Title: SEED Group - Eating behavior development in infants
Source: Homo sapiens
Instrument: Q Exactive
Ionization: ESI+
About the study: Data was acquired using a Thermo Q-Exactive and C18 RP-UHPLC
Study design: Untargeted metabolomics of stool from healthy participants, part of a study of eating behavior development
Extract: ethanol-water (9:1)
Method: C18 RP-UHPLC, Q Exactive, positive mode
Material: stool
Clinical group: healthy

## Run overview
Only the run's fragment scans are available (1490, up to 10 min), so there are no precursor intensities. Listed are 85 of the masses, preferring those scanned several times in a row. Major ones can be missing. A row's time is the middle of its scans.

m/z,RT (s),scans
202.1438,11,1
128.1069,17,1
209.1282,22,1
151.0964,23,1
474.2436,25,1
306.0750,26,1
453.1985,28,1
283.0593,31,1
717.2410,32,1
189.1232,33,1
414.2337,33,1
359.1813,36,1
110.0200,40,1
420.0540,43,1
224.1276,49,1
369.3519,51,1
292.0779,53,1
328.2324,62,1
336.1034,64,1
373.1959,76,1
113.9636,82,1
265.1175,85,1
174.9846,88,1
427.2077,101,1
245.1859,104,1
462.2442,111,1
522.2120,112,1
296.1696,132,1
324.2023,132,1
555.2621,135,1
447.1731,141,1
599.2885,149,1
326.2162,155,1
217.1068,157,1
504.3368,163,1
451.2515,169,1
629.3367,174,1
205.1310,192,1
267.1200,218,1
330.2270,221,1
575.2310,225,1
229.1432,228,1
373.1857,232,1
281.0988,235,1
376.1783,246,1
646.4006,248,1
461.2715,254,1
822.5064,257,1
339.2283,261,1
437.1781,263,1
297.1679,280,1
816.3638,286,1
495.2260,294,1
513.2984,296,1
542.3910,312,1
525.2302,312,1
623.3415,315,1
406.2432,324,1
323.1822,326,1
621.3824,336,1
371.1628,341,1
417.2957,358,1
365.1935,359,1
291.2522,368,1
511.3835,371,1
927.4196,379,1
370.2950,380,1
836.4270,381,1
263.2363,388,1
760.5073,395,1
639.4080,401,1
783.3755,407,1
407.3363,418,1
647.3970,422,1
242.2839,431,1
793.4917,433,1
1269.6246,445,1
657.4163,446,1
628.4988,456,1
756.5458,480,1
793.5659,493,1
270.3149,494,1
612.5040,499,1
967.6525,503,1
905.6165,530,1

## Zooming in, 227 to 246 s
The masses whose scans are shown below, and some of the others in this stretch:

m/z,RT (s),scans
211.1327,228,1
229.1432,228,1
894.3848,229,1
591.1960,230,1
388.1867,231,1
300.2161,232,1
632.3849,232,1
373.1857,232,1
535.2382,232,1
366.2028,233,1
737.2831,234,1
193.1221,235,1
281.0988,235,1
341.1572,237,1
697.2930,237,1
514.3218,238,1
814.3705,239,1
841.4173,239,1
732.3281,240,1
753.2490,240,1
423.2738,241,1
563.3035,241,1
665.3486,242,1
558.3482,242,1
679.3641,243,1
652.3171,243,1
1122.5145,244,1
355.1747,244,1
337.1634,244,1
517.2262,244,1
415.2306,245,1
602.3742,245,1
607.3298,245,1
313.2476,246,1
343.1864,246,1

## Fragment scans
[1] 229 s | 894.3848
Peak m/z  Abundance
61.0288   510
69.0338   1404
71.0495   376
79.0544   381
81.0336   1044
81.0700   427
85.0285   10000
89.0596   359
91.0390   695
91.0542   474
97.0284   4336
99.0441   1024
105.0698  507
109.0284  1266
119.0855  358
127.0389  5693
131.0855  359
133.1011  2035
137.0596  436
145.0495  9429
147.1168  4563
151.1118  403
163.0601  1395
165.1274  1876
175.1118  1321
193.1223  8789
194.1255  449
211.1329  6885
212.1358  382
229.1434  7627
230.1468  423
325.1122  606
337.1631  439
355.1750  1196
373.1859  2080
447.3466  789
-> Fragment formulas: 229.1434 C12H21O4+, 193.1223 C12H17O2+, 145.0495 C6H9O4+, 85.0285 C4H5O2+. Best ion formula, uncertain: C36H64NO24+.

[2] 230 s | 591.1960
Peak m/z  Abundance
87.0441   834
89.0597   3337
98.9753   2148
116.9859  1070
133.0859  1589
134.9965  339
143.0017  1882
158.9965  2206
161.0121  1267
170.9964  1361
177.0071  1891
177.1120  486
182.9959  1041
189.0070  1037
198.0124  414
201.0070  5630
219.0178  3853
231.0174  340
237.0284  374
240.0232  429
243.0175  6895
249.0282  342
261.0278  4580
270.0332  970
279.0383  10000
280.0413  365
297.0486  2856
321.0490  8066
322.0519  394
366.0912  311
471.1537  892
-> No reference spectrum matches. No confident formula. Low-mass fragments fit 89.0597 C4H9O2+, 87.0441 C4H7O2+.

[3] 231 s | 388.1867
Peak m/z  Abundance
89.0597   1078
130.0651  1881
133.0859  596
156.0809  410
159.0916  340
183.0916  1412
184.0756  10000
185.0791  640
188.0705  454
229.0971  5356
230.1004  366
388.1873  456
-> Fragments: 229.0971 C13H13N2O2+, 188.0705 C11H10NO2+, 184.0756 C12H10NO+, 183.0916 C12H11N2+, 156.0809 C11H10N+, 130.0651 C9H8N+. C20H26N3O5+ fits the precursor's mass; [M+H]+ of C20H25N3O5. Structure not assigned.

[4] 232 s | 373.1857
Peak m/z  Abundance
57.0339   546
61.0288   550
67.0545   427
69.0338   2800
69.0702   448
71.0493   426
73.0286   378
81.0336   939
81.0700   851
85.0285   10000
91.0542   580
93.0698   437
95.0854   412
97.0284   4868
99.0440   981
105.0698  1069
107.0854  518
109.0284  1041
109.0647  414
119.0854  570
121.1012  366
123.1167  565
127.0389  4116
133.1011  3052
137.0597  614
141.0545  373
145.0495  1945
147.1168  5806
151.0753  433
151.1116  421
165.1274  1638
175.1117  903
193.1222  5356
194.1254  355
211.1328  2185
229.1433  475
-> Assigned product ions: 193.1222 C12H17O2+, 147.1168 C11H15+, 85.0285 C4H5O2+. Ion formula C18H29O8+; adduct and structure open.

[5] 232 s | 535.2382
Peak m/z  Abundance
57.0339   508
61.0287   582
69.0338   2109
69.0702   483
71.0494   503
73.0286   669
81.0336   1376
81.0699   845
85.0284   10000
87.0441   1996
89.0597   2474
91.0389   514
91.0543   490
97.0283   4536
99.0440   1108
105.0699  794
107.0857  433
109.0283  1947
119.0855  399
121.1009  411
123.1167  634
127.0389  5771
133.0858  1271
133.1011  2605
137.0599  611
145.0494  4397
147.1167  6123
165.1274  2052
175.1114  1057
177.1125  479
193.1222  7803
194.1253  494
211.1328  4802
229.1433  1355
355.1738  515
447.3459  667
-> Assigned ions: 193.1222 C12H17O2+, 147.1167 C11H15+, 127.0389 C6H7O3+, 85.0284 C4H5O2+. Likely formula C24H38O13 ([M+H]+, ion C24H39O13+).

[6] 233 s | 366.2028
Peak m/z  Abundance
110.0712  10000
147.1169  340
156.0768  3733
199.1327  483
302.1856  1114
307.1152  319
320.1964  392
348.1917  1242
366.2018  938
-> Likely formula C18H27N3O5 ([M+H]+, ion C18H28N3O5+). Class: Carboxylic acids and derivatives.

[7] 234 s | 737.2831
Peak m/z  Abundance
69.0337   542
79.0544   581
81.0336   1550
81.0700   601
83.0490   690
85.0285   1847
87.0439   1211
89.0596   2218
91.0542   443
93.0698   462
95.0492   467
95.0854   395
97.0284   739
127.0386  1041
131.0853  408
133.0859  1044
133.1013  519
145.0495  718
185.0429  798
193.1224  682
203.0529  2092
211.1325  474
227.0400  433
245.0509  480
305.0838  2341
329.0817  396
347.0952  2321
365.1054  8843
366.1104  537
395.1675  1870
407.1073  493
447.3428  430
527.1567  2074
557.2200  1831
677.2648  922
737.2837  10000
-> Best ion formula, uncertain: C30H50NaO19+. This ion alone may not settle the call.

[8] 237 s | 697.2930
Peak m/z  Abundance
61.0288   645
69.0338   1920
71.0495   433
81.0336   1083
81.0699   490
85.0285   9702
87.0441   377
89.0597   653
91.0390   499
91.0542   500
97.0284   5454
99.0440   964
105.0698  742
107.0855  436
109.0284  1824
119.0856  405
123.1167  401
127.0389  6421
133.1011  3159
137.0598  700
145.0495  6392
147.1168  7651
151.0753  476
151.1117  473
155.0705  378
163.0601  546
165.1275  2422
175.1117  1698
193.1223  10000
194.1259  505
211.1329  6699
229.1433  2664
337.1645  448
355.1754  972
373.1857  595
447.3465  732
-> Assigned ions: 193.1223 C12H17O2+, 147.1168 C11H15+, 85.0285 C4H5O2+. Best ion formula, uncertain: C30H49O18+.

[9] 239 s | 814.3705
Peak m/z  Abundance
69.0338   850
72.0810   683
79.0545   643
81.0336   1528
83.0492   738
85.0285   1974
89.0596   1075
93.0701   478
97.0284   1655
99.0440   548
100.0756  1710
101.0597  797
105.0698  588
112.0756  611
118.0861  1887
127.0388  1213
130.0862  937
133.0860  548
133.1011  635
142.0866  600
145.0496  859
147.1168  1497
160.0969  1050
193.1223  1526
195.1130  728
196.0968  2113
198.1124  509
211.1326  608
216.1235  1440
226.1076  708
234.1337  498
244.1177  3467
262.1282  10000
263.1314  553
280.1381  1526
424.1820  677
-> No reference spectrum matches. No confident formula. Low-mass fragments fit 118.0861 C5H12NO2+, 100.0756 C5H10NO+, 97.0284 C5H5O2+, 85.0285 C4H5O2+, 81.0336 C5H5O+.

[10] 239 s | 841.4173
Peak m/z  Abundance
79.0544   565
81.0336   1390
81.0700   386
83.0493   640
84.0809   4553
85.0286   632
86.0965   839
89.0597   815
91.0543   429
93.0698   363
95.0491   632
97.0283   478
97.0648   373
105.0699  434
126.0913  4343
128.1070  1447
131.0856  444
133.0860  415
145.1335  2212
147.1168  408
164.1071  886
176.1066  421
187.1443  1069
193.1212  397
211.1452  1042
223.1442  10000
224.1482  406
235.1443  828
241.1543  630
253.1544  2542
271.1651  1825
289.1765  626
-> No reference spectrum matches. No confident formula. Low-mass fragments fit 145.1335 C7H17N2O+, 128.1070 C7H14NO+, 126.0913 C7H12NO+, 84.0809 C5H10N+, 81.0336 C5H5O+.

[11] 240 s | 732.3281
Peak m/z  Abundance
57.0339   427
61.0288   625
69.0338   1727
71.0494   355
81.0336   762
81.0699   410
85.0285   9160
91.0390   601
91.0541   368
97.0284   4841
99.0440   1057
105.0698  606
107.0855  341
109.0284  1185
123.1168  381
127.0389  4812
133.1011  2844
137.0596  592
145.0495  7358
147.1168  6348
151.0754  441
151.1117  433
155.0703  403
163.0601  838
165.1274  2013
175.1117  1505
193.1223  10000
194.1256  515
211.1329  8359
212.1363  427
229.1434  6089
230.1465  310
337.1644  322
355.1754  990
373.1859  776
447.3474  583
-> Peaks explained: 229.1434 C12H21O4+, 211.1329 C12H19O3+, 193.1223 C12H17O2+, 147.1168 C11H15+, 145.0495 C6H9O4+, 85.0285 C4H5O2+. Likely formula C30H50O19 ([M+NH4]+, ion C30H54NO19+).

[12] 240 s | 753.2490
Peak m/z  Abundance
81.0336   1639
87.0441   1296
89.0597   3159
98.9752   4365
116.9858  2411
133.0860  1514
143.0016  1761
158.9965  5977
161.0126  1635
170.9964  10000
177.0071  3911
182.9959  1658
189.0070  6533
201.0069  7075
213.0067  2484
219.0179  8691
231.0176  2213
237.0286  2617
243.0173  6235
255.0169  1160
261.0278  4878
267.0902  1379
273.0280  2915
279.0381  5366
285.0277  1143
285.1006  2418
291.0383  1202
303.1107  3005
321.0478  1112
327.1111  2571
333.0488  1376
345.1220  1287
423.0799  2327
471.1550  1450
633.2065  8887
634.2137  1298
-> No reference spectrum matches. No confident formula. Low-mass fragments fit 89.0597 C4H9O2+, 87.0441 C4H7O2+, 81.0336 C5H5O+.

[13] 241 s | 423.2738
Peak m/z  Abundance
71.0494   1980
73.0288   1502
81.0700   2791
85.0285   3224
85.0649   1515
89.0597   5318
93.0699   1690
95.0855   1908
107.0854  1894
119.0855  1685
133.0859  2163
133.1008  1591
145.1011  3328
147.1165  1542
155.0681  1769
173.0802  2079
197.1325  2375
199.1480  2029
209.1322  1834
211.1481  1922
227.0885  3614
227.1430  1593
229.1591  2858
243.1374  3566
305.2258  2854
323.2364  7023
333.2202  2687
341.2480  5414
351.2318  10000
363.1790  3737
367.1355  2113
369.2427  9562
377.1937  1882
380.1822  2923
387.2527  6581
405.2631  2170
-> Likely formula C24H38O6 ([M+H]+, ion C24H39O6+). Class: Steroids and steroid derivatives.
Chance of each structure for C24H38O6 [M+H]+:
  CC(CCC(=O)O)C1CCC2C3C(=O)C(O)C4CC(O)CCC4(C)C3CC(O)C12C (0.09)
  CC(CCC(=O)O)C1CCC2C3C(O)CC4CC(O)CCC4(C)C3C(=O)C(O)C12C (0.08)
  not listed (0.83)

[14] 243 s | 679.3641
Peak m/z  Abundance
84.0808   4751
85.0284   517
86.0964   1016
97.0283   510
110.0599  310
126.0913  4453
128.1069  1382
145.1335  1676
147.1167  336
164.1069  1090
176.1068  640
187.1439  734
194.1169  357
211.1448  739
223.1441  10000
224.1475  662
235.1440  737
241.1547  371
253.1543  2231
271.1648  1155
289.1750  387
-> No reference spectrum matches. Tentative formulas, best first: C31H55N2O14+ 0.51. If C31H55N2O14+: peaks explained: 253.1543 C13H21N2O3+, 223.1441 C12H19N2O2+, 126.0913 C7H12NO+, 84.0808 C5H10N+.

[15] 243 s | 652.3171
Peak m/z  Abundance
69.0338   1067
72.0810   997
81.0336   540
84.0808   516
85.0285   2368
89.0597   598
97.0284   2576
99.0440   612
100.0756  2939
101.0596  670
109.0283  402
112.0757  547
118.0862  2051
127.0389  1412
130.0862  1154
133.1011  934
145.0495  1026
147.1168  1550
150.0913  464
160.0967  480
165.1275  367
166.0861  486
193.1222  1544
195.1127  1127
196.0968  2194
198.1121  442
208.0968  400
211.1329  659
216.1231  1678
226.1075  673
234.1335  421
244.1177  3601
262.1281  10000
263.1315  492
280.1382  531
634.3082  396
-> Fragments: 262.1281 C11H20NO6+, 244.1177 C11H18NO5+, 100.0756 C5H10NO+, 97.0284 C5H5O2+. Ion formula C29H50NO15+; adduct and structure open.

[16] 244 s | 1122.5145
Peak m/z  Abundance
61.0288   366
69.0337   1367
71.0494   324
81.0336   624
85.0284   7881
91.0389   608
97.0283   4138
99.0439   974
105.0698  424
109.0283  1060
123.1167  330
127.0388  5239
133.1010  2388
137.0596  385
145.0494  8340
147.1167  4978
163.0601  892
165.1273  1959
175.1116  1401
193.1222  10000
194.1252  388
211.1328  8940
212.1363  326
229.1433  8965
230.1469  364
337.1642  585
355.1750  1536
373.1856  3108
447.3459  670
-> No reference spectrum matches. No confident formula. Low-mass fragments fit 165.1273 C11H17O+, 147.1167 C11H15+, 127.0388 C6H7O3+, 97.0283 C5H5O2+, 85.0284 C4H5O2+.

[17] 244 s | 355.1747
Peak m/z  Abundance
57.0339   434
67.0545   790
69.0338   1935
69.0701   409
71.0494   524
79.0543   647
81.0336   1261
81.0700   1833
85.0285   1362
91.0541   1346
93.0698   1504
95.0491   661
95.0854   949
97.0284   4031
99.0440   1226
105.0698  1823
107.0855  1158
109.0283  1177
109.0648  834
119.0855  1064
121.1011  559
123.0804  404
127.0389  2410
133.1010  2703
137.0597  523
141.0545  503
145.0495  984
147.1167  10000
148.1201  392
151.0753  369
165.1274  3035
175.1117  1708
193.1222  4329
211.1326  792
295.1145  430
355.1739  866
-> Peaks explained: 193.1222 C12H17O2+, 147.1167 C11H15+, 97.0284 C5H5O2+. Ion formula C18H27O7+; adduct and structure open.

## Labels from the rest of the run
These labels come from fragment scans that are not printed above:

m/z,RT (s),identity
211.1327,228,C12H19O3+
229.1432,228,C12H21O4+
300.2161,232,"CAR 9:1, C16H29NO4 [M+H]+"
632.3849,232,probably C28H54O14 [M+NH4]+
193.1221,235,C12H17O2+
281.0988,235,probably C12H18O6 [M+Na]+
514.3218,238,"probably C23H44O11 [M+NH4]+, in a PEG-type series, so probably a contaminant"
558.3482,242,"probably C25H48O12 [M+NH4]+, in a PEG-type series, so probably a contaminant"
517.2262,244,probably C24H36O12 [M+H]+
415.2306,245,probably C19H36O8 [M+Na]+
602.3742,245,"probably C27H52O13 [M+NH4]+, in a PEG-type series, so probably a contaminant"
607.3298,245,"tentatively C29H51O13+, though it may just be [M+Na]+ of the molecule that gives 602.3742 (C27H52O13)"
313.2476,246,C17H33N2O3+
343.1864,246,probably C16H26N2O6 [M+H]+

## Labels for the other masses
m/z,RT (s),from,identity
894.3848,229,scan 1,tentatively C36H64NO24+
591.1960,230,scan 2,unassigned
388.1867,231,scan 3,probably C20H25N3O5 [M+H]+
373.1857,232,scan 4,C18H29O8+
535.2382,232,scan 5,probably C24H38O13 [M+H]+
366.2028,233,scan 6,probably C18H27N3O5 [M+H]+
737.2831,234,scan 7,tentatively C30H50NaO19+
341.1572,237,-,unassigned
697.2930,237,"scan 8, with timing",probably [M+H-H2O]+ of the molecule that gives 732.3281 (C30H50O19)
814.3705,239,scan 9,unassigned
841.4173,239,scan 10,unassigned
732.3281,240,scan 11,probably C30H50O19 [M+NH4]+
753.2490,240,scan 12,unassigned
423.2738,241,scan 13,probably C24H38O6 [M+H]+
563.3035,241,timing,"probably [M+Na]+ of the molecule that gives 558.3482 (C25H48O12), in a PEG-type series, so probably a contaminant"
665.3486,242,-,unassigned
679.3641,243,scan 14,unassigned
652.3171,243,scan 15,C29H50NO15+
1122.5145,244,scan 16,unassigned
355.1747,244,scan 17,C18H27O7+
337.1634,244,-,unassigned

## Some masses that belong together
- At 240 s, 2 masses probably come from one molecule, C30H50O19: 732.3281 [M+NH4]+ and 697.2930 [M+H-H2O]+.
- At 242 s, 2 masses probably come from one molecule, C25H48O12, in a PEG-type series, so probably a contaminant: 558.3482 [M+NH4]+ and 563.3035 [M+Na]+.